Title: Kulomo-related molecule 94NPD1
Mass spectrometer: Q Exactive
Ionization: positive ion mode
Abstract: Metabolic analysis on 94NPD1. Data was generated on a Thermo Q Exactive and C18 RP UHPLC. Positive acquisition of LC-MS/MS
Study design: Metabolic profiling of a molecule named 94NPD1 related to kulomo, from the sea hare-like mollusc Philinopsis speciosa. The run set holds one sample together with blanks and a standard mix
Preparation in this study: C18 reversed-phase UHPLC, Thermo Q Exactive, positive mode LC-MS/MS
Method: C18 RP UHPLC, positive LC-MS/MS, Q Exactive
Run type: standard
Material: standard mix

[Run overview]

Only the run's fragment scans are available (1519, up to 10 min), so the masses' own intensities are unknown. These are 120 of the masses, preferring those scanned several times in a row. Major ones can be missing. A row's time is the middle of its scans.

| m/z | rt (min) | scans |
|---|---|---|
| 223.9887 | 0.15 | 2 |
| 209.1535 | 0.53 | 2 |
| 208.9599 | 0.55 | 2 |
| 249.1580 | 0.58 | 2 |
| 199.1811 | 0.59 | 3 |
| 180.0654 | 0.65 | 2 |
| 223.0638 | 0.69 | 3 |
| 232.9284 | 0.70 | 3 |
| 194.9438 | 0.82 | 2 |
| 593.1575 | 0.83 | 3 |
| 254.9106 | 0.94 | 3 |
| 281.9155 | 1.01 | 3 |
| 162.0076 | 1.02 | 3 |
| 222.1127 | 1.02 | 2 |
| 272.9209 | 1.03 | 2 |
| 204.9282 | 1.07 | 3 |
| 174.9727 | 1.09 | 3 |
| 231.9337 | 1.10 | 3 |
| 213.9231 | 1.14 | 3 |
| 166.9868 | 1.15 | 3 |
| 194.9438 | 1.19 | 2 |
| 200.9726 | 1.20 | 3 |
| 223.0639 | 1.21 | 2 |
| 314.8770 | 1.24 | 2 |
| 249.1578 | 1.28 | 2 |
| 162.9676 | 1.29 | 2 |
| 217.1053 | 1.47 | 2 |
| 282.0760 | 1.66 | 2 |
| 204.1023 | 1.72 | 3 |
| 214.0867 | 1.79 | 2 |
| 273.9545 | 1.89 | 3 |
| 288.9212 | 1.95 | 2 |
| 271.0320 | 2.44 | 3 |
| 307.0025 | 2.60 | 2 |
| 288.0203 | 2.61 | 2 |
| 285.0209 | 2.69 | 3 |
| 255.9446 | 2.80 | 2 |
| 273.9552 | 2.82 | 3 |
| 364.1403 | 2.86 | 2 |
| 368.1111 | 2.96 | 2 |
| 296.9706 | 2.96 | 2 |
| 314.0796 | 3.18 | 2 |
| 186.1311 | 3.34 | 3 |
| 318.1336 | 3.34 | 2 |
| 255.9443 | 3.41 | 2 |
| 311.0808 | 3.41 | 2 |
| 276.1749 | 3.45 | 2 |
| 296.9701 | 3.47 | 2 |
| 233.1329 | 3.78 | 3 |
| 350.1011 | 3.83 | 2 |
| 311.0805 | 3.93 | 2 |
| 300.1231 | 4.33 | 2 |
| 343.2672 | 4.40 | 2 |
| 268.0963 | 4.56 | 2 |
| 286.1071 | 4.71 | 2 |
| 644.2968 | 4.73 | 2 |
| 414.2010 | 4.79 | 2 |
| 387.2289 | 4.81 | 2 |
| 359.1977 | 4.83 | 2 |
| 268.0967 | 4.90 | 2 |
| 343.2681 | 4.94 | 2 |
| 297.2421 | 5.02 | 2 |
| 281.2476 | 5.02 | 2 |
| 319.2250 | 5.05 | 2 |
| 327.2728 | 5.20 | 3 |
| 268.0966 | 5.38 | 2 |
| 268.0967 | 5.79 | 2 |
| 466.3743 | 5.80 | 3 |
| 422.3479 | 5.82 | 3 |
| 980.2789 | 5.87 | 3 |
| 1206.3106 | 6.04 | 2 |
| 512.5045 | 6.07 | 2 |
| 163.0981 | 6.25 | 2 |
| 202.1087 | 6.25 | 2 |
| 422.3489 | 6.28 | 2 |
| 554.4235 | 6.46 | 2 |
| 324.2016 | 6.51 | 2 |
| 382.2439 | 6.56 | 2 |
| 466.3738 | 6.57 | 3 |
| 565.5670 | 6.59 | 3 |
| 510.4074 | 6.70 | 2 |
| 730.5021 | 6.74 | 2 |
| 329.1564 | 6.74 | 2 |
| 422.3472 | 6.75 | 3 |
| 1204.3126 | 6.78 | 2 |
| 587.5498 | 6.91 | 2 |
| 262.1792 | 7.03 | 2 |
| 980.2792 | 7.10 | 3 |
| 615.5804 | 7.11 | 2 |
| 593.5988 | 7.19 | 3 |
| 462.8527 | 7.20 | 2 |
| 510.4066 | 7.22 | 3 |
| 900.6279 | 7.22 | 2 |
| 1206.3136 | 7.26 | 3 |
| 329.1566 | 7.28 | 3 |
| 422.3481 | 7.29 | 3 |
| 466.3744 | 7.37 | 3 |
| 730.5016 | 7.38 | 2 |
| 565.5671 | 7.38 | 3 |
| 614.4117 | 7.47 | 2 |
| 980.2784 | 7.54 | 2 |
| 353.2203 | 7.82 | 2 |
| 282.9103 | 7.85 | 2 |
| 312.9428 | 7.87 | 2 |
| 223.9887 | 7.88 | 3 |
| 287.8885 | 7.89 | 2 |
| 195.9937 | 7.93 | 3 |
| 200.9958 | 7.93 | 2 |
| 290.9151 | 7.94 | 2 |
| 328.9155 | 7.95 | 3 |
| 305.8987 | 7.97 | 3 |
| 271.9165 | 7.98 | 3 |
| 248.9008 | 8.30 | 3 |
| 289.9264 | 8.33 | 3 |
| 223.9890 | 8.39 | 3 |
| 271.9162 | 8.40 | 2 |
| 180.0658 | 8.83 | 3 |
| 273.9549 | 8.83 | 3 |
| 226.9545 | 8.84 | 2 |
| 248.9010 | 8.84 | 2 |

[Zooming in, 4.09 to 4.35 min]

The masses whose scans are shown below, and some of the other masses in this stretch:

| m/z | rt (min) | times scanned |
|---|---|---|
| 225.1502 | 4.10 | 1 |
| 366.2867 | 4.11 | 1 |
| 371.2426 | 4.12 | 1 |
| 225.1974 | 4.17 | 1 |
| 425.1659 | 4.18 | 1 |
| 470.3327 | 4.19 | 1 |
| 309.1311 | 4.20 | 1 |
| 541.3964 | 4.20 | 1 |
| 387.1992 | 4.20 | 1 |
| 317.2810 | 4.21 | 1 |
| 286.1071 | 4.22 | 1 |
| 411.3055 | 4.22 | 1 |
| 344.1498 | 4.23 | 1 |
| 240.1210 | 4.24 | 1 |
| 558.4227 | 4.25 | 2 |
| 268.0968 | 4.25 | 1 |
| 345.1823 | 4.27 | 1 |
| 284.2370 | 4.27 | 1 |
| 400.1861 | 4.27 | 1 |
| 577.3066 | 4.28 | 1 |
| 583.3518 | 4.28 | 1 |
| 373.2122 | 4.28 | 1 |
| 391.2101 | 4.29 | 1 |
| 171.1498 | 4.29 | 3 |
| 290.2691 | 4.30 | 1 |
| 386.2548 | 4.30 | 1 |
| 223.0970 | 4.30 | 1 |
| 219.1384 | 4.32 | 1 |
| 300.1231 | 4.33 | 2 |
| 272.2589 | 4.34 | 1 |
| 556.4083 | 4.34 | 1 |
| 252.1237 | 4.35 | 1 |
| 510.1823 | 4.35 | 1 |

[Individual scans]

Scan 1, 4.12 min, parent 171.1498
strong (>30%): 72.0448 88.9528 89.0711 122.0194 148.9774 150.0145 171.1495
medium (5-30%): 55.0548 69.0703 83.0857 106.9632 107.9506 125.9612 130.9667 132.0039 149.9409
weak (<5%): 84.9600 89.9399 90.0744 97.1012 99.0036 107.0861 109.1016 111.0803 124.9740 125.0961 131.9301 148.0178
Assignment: The ion is C9H19N2O+. This scan alone may not settle the call.

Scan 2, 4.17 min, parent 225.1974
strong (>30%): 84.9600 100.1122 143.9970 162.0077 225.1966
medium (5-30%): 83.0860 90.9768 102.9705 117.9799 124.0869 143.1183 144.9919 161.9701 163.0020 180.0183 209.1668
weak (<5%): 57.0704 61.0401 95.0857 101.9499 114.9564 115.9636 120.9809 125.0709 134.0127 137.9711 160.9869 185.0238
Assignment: The ion is C13H25N2O+. Some main peaks are unassigned, so the spectrum may be mixed.

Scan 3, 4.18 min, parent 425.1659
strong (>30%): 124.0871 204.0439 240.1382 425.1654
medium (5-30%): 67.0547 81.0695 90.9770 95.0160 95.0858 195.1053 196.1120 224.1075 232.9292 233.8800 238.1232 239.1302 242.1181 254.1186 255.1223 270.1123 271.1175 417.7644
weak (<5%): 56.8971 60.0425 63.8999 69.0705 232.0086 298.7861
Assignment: By mass alone: 95.0858 C7H11+, 81.0695 C6H9+, 67.0547 C5H7+. Formula candidates: C18H25N4O8+, score 0.10. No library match.

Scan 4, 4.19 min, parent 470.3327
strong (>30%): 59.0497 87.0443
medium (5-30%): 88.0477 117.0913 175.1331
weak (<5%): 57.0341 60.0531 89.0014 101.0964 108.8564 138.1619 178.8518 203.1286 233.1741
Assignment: Likely formula C22H44O9 ([M+NH4]+, ion C22H48NO9+). Estimated probability 0.80.
Peak assignments:
  175.1331 = C9H19O3+
  117.0913 = C6H13O2+
  87.0443 = C4H7O2+
  59.0497 = C3H7O+

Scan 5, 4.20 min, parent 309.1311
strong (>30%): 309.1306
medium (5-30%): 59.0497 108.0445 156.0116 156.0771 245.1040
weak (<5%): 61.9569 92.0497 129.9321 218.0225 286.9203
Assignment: By mass alone: 92.0497 C6H6N+, 59.0497 C3H7O+. No confident formula. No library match.

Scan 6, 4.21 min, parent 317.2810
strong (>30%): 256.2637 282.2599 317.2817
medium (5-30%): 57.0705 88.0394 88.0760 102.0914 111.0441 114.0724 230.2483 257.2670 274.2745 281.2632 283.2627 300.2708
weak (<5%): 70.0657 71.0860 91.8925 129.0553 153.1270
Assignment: Ion formula probably C17H37N2O3+. This scan alone may not settle the call. Estimated probability 0.89.
Peak assignments:
  317.2817 = precursor
  274.2745 = C16H36NO2+ (HNCO lost)
  256.2637 = C16H34NO+ (CH3NO2 lost)
  230.2483 = C14H32NO+ (C3H5NO2 lost)
  111.0441 = C6H7O2+
  102.0914 = C5H12NO+
  88.0760 = C4H10NO+
  88.0394 = C3H6NO2+
  71.0860 = C5H11+
  70.0657 = C4H8N+
  57.0705 = C4H9+

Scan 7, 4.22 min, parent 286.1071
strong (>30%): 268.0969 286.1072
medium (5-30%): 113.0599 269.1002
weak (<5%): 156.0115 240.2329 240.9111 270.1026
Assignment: [M+H]+ of C16H15NO4; a weak lead is Coumarin 343, O=C(O)c1cc2cc3c4c(c2oc1=O)CCCN4CCC3 or something close to it. Estimated probability 0.52. Class: Coumarins and derivatives.
Structure candidates for C16H15NO4 [M+H]+, most likely first:
  0.44 Coumarin 343, O=C(O)c1cc2cc3c4c(c2oc1=O)CCCN4CCC3
  0.56 something else
Peak assignments:
  286.1072 = precursor
  268.0969 = C16H14NO3+ (H2O lost)
  113.0599 = C6H9O2+

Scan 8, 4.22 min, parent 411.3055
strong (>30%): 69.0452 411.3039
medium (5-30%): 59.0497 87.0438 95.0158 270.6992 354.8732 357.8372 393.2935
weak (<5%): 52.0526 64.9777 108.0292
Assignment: By mass alone: 87.0438 C4H7O2+, 69.0452 C3H5N2+, 59.0497 C3H7O+. No confident formula. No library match.

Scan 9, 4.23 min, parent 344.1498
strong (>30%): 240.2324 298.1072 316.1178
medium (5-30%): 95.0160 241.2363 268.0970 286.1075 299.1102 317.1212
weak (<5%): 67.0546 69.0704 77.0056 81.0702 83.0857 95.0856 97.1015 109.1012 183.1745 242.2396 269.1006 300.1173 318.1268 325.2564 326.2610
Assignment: Likely formula C19H21NO5 ([M+H]+, ion C19H22NO5+). Estimated probability 0.86.
Peak assignments:
  316.1178 = C17H18NO5+ (C2H4 lost)
  298.1072 = C17H16NO4+ (C2H6O lost)
  286.1075 = C16H16NO4+ (C3H6O lost)
  268.0970 = C16H14NO3+ (C3H8O2 lost)

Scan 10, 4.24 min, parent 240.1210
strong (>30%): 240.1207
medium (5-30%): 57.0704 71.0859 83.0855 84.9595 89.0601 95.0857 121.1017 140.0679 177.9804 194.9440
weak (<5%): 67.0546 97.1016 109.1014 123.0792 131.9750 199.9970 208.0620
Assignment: By mass alone: 109.1014 C8H13+, 97.1016 C7H13+, 95.0857 C7H11+, 89.0601 C4H9O2+, 83.0855 C6H11+, 71.0859 C5H11+, 67.0546 C5H7+, 57.0704 C4H9+. Commonly read as 89.0601 (polyethylene glycol unit), though other structures fit. No confident formula. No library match.

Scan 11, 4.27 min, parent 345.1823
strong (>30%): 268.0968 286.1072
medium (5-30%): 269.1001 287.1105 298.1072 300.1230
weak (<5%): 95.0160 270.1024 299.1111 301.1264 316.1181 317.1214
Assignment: Ion formula probably C19H25N2O4+. Estimated probability 0.77.
Structure candidates for C19H21NO4 [M+NH4]+, most likely first:
  0.12 CCCOC(=O)c1cccc(N2C(=O)C3C4CCC(C4)C3C2=O)c1
  0.08 CC(C)OC(=O)c1cccc(N2C(=O)C3C4CCC(C4)C3C2=O)c1
  0.04 CC(C)OC(=O)c1cc2cc3c4c(c2oc1=O)CCCN4CCC3
  0.76 something else
Peak assignments:
  300.1230 = C17H18NO4+ (C2H7N lost)
  286.1072 = C16H16NO4+ (C3H9N lost)
  268.0968 = C16H14NO3+

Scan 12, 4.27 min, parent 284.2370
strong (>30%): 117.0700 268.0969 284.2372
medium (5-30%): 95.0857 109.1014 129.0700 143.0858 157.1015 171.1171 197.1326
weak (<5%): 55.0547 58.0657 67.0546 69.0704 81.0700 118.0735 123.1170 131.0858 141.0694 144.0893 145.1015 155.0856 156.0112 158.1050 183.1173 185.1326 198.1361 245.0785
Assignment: The ion is C20H30N+. Estimated probability 1.00.
Peak assignments:
  284.2372 = precursor
  197.1326 = C15H17+ (C5H13N lost)
  185.1326 = C14H17+ (C6H13N lost)
  183.1173 = C14H15+
  171.1171 = C13H15+
  157.1015 = C12H13+
  143.0858 = C11H11+
  141.0694 = C11H9+
  131.0858 = C10H11+
  129.0700 = C10H9+
  123.1170 = C9H15+
  117.0700 = C9H9+
  109.1014 = C8H13+
  95.0857 = C7H11+
  81.0700 = C6H9+
  69.0704 = C5H9+
  67.0546 = C5H7+
  58.0657 = C3H8N+

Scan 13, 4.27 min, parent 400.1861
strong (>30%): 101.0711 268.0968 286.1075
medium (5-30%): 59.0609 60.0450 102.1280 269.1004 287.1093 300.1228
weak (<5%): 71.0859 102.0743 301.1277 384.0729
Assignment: Formula candidates: C21H26N3O5+, score 0.63. Top candidate: [M+H]+ of C21H25N3O5. Under C21H26N3O5+: assigned product ions: 300.1228 C17H18NO4+, 286.1075 C16H16NO4+, 268.0968 C16H14NO3+, 102.1280 C6H16N+, 101.0711 C4H9N2O+, 60.0450 C2H6NO+, 59.0609 C2H7N2+. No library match.

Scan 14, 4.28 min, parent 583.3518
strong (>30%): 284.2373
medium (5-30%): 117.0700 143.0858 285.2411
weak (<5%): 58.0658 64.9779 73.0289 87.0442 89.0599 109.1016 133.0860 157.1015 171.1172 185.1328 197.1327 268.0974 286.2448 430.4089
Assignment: By mass alone: 143.0858 C11H11+, 117.0700 C9H9+. No confident formula. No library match.

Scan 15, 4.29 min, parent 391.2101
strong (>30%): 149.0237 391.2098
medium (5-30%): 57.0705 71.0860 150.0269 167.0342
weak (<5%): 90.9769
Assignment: [M+Na]+ of C20H32O6, probably Cc1cc(CCC(=O)OCCOCCOCCO)cc(C(C)(C)C)c1O. This ion alone may not settle the call. Estimated probability 0.75.
Peak assignments:
  391.2098 = precursor
  167.0342 = C8H7O4+
  149.0237 = C8H5O3+
  71.0860 = C5H11+
  57.0705 = C4H9+ (piece *C(C)(C)C)

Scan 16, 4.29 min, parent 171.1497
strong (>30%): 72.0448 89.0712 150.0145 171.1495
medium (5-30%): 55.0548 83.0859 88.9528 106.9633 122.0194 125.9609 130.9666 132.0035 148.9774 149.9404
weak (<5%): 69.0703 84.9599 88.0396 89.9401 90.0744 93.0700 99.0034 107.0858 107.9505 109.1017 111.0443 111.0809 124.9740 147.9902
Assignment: The ion is C9H19N2O+. This scan alone may not settle the call.

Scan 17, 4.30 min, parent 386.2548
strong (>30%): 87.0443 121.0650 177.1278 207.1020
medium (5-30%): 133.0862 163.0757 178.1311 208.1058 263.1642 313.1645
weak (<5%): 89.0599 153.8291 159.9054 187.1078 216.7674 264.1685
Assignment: Elutes with scan 15, and the two masses fit one molecule, C20H32O6, as [M+Na]+ there and [M+NH4]+ here. [M+NH4]+ of C20H32O6, probably Cc1cc(CCC(=O)OCCOCCOCCO)cc(C(C)(C)C)c1O. Estimated probability 0.79. Class: Benzene and substituted derivatives.
Structure candidates for C20H32O6 [M+NH4]+, most likely first:
  0.79 Cc1cc(CCC(=O)OCCOCCOCCO)cc(C(C)(C)C)c1O
  0.21 something else
Peak assignments:
  313.1645 = C16H25O6+ (piece *c1cc(CCC(=O)OCCOCCOCCO)cc(C)c1O)
  207.1020 = C12H15O3+
  177.1278 = C12H17O+ (piece *Cc1cc(C)c(O)c(C(C)(C)C)c1)
  163.0757 = C10H11O2+
  133.0862 = C6H13O3+ (piece *CCOCCOCCO)
  121.0650 = C8H9O+
  87.0443 = C4H7O2+

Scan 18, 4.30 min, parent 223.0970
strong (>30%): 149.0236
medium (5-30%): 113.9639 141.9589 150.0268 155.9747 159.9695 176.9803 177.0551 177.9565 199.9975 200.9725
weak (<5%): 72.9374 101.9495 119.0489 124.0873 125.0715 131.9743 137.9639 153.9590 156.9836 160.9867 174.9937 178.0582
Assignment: [M+H]+ of C12H14O4, probably Diethyl phthalate, CCOC(=O)c1ccccc1C(=O)OCC. Estimated probability 0.90.
Structure candidates for C12H14O4 [M+H]+, most likely first:
  0.90 Diethyl phthalate, CCOC(=O)c1ccccc1C(=O)OCC
  0.10 something else
Peak assignments:
  177.0551 = C10H9O3+ (C2H6O lost)
  149.0236 = C8H5O3+ (C4H10O lost)

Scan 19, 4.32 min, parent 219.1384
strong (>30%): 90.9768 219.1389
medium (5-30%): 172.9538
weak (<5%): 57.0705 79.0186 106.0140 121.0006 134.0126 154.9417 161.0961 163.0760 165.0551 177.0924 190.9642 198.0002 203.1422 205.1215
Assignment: Ion formula probably C14H19O2+. The call may need more than this one scan. Some main peaks are unassigned, so the spectrum may be mixed.

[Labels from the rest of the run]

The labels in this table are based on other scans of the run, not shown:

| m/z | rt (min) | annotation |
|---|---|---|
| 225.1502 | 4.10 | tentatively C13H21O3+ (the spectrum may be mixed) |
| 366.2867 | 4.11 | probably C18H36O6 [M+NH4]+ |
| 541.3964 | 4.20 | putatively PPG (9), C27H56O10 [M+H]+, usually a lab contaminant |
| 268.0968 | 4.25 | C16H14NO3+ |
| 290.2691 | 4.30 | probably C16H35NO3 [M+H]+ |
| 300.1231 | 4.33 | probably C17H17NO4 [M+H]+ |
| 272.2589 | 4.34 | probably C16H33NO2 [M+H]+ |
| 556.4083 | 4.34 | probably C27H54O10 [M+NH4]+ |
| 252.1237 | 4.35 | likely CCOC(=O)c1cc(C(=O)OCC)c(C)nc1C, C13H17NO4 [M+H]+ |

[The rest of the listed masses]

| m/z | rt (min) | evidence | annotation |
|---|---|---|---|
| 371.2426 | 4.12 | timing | probably [M+Na]+ of the molecule that gives 366.2867 (C18H36O6) |
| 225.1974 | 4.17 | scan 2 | probably C13H25N2O+ (the spectrum may be mixed) |
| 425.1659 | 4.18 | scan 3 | no label |
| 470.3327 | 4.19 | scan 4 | probably C22H44O9 [M+NH4]+ |
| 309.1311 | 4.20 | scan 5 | no label |
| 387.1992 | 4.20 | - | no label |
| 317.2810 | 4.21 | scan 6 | tentatively C17H37N2O3+ |
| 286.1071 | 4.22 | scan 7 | tentatively Coumarin 343 or an isomer, C16H15NO4 [M+H]+, usually a lab contaminant |
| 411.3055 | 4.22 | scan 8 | no label |
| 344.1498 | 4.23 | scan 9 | probably C19H21NO5 [M+H]+ |
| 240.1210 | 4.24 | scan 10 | no label |
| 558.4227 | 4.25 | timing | probably [M+NH4]+ of the molecule that gives 541.3964 (putatively PPG (9)), usually a lab contaminant |
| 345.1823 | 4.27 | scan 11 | tentatively C19H25N2O4+ |
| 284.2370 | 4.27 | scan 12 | C20H30N+ |
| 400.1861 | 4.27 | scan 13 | no label |
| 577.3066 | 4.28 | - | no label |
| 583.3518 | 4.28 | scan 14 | no label |
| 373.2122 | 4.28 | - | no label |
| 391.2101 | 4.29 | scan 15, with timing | probably [M+Na]+ of the molecule that gives 386.2548 (likely Cc1cc(CCC(=O)OCCOCCOCCO)cc(C(C)(C)C)c1O), usually a lab contaminant |
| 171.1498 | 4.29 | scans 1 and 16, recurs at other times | probably C9H19N2O+ (perhaps background, or a peak's tail) |
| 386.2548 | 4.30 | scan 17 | likely Cc1cc(CCC(=O)OCCOCCOCCO)cc(C(C)(C)C)c1O, C20H32O6 [M+NH4]+, usually a lab contaminant |
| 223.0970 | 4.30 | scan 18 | likely Diethyl phthalate, C12H14O4 [M+H]+, usually a lab contaminant |
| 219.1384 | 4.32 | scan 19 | tentatively C14H19O2+ (the spectrum may be mixed) |
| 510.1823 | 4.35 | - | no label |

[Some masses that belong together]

- At 4.11 min, 2 masses probably come from one molecule, C18H36O6: 366.2867 [M+NH4]+ and 371.2426 [M+Na]+.
- At 4.20 min, 2 masses probably come from one molecule, putatively PPG (9) (C27H56O10), usually a lab contaminant: 541.3964 [M+H]+ and 558.4227 [M+NH4]+.
- At 4.30 min, 2 masses probably come from one molecule, likely Cc1cc(CCC(=O)OCCOCCOCCO)cc(C(C)(C)C)c1O (C20H32O6), usually a lab contaminant: 386.2548 [M+NH4]+ and 391.2101 [M+Na]+.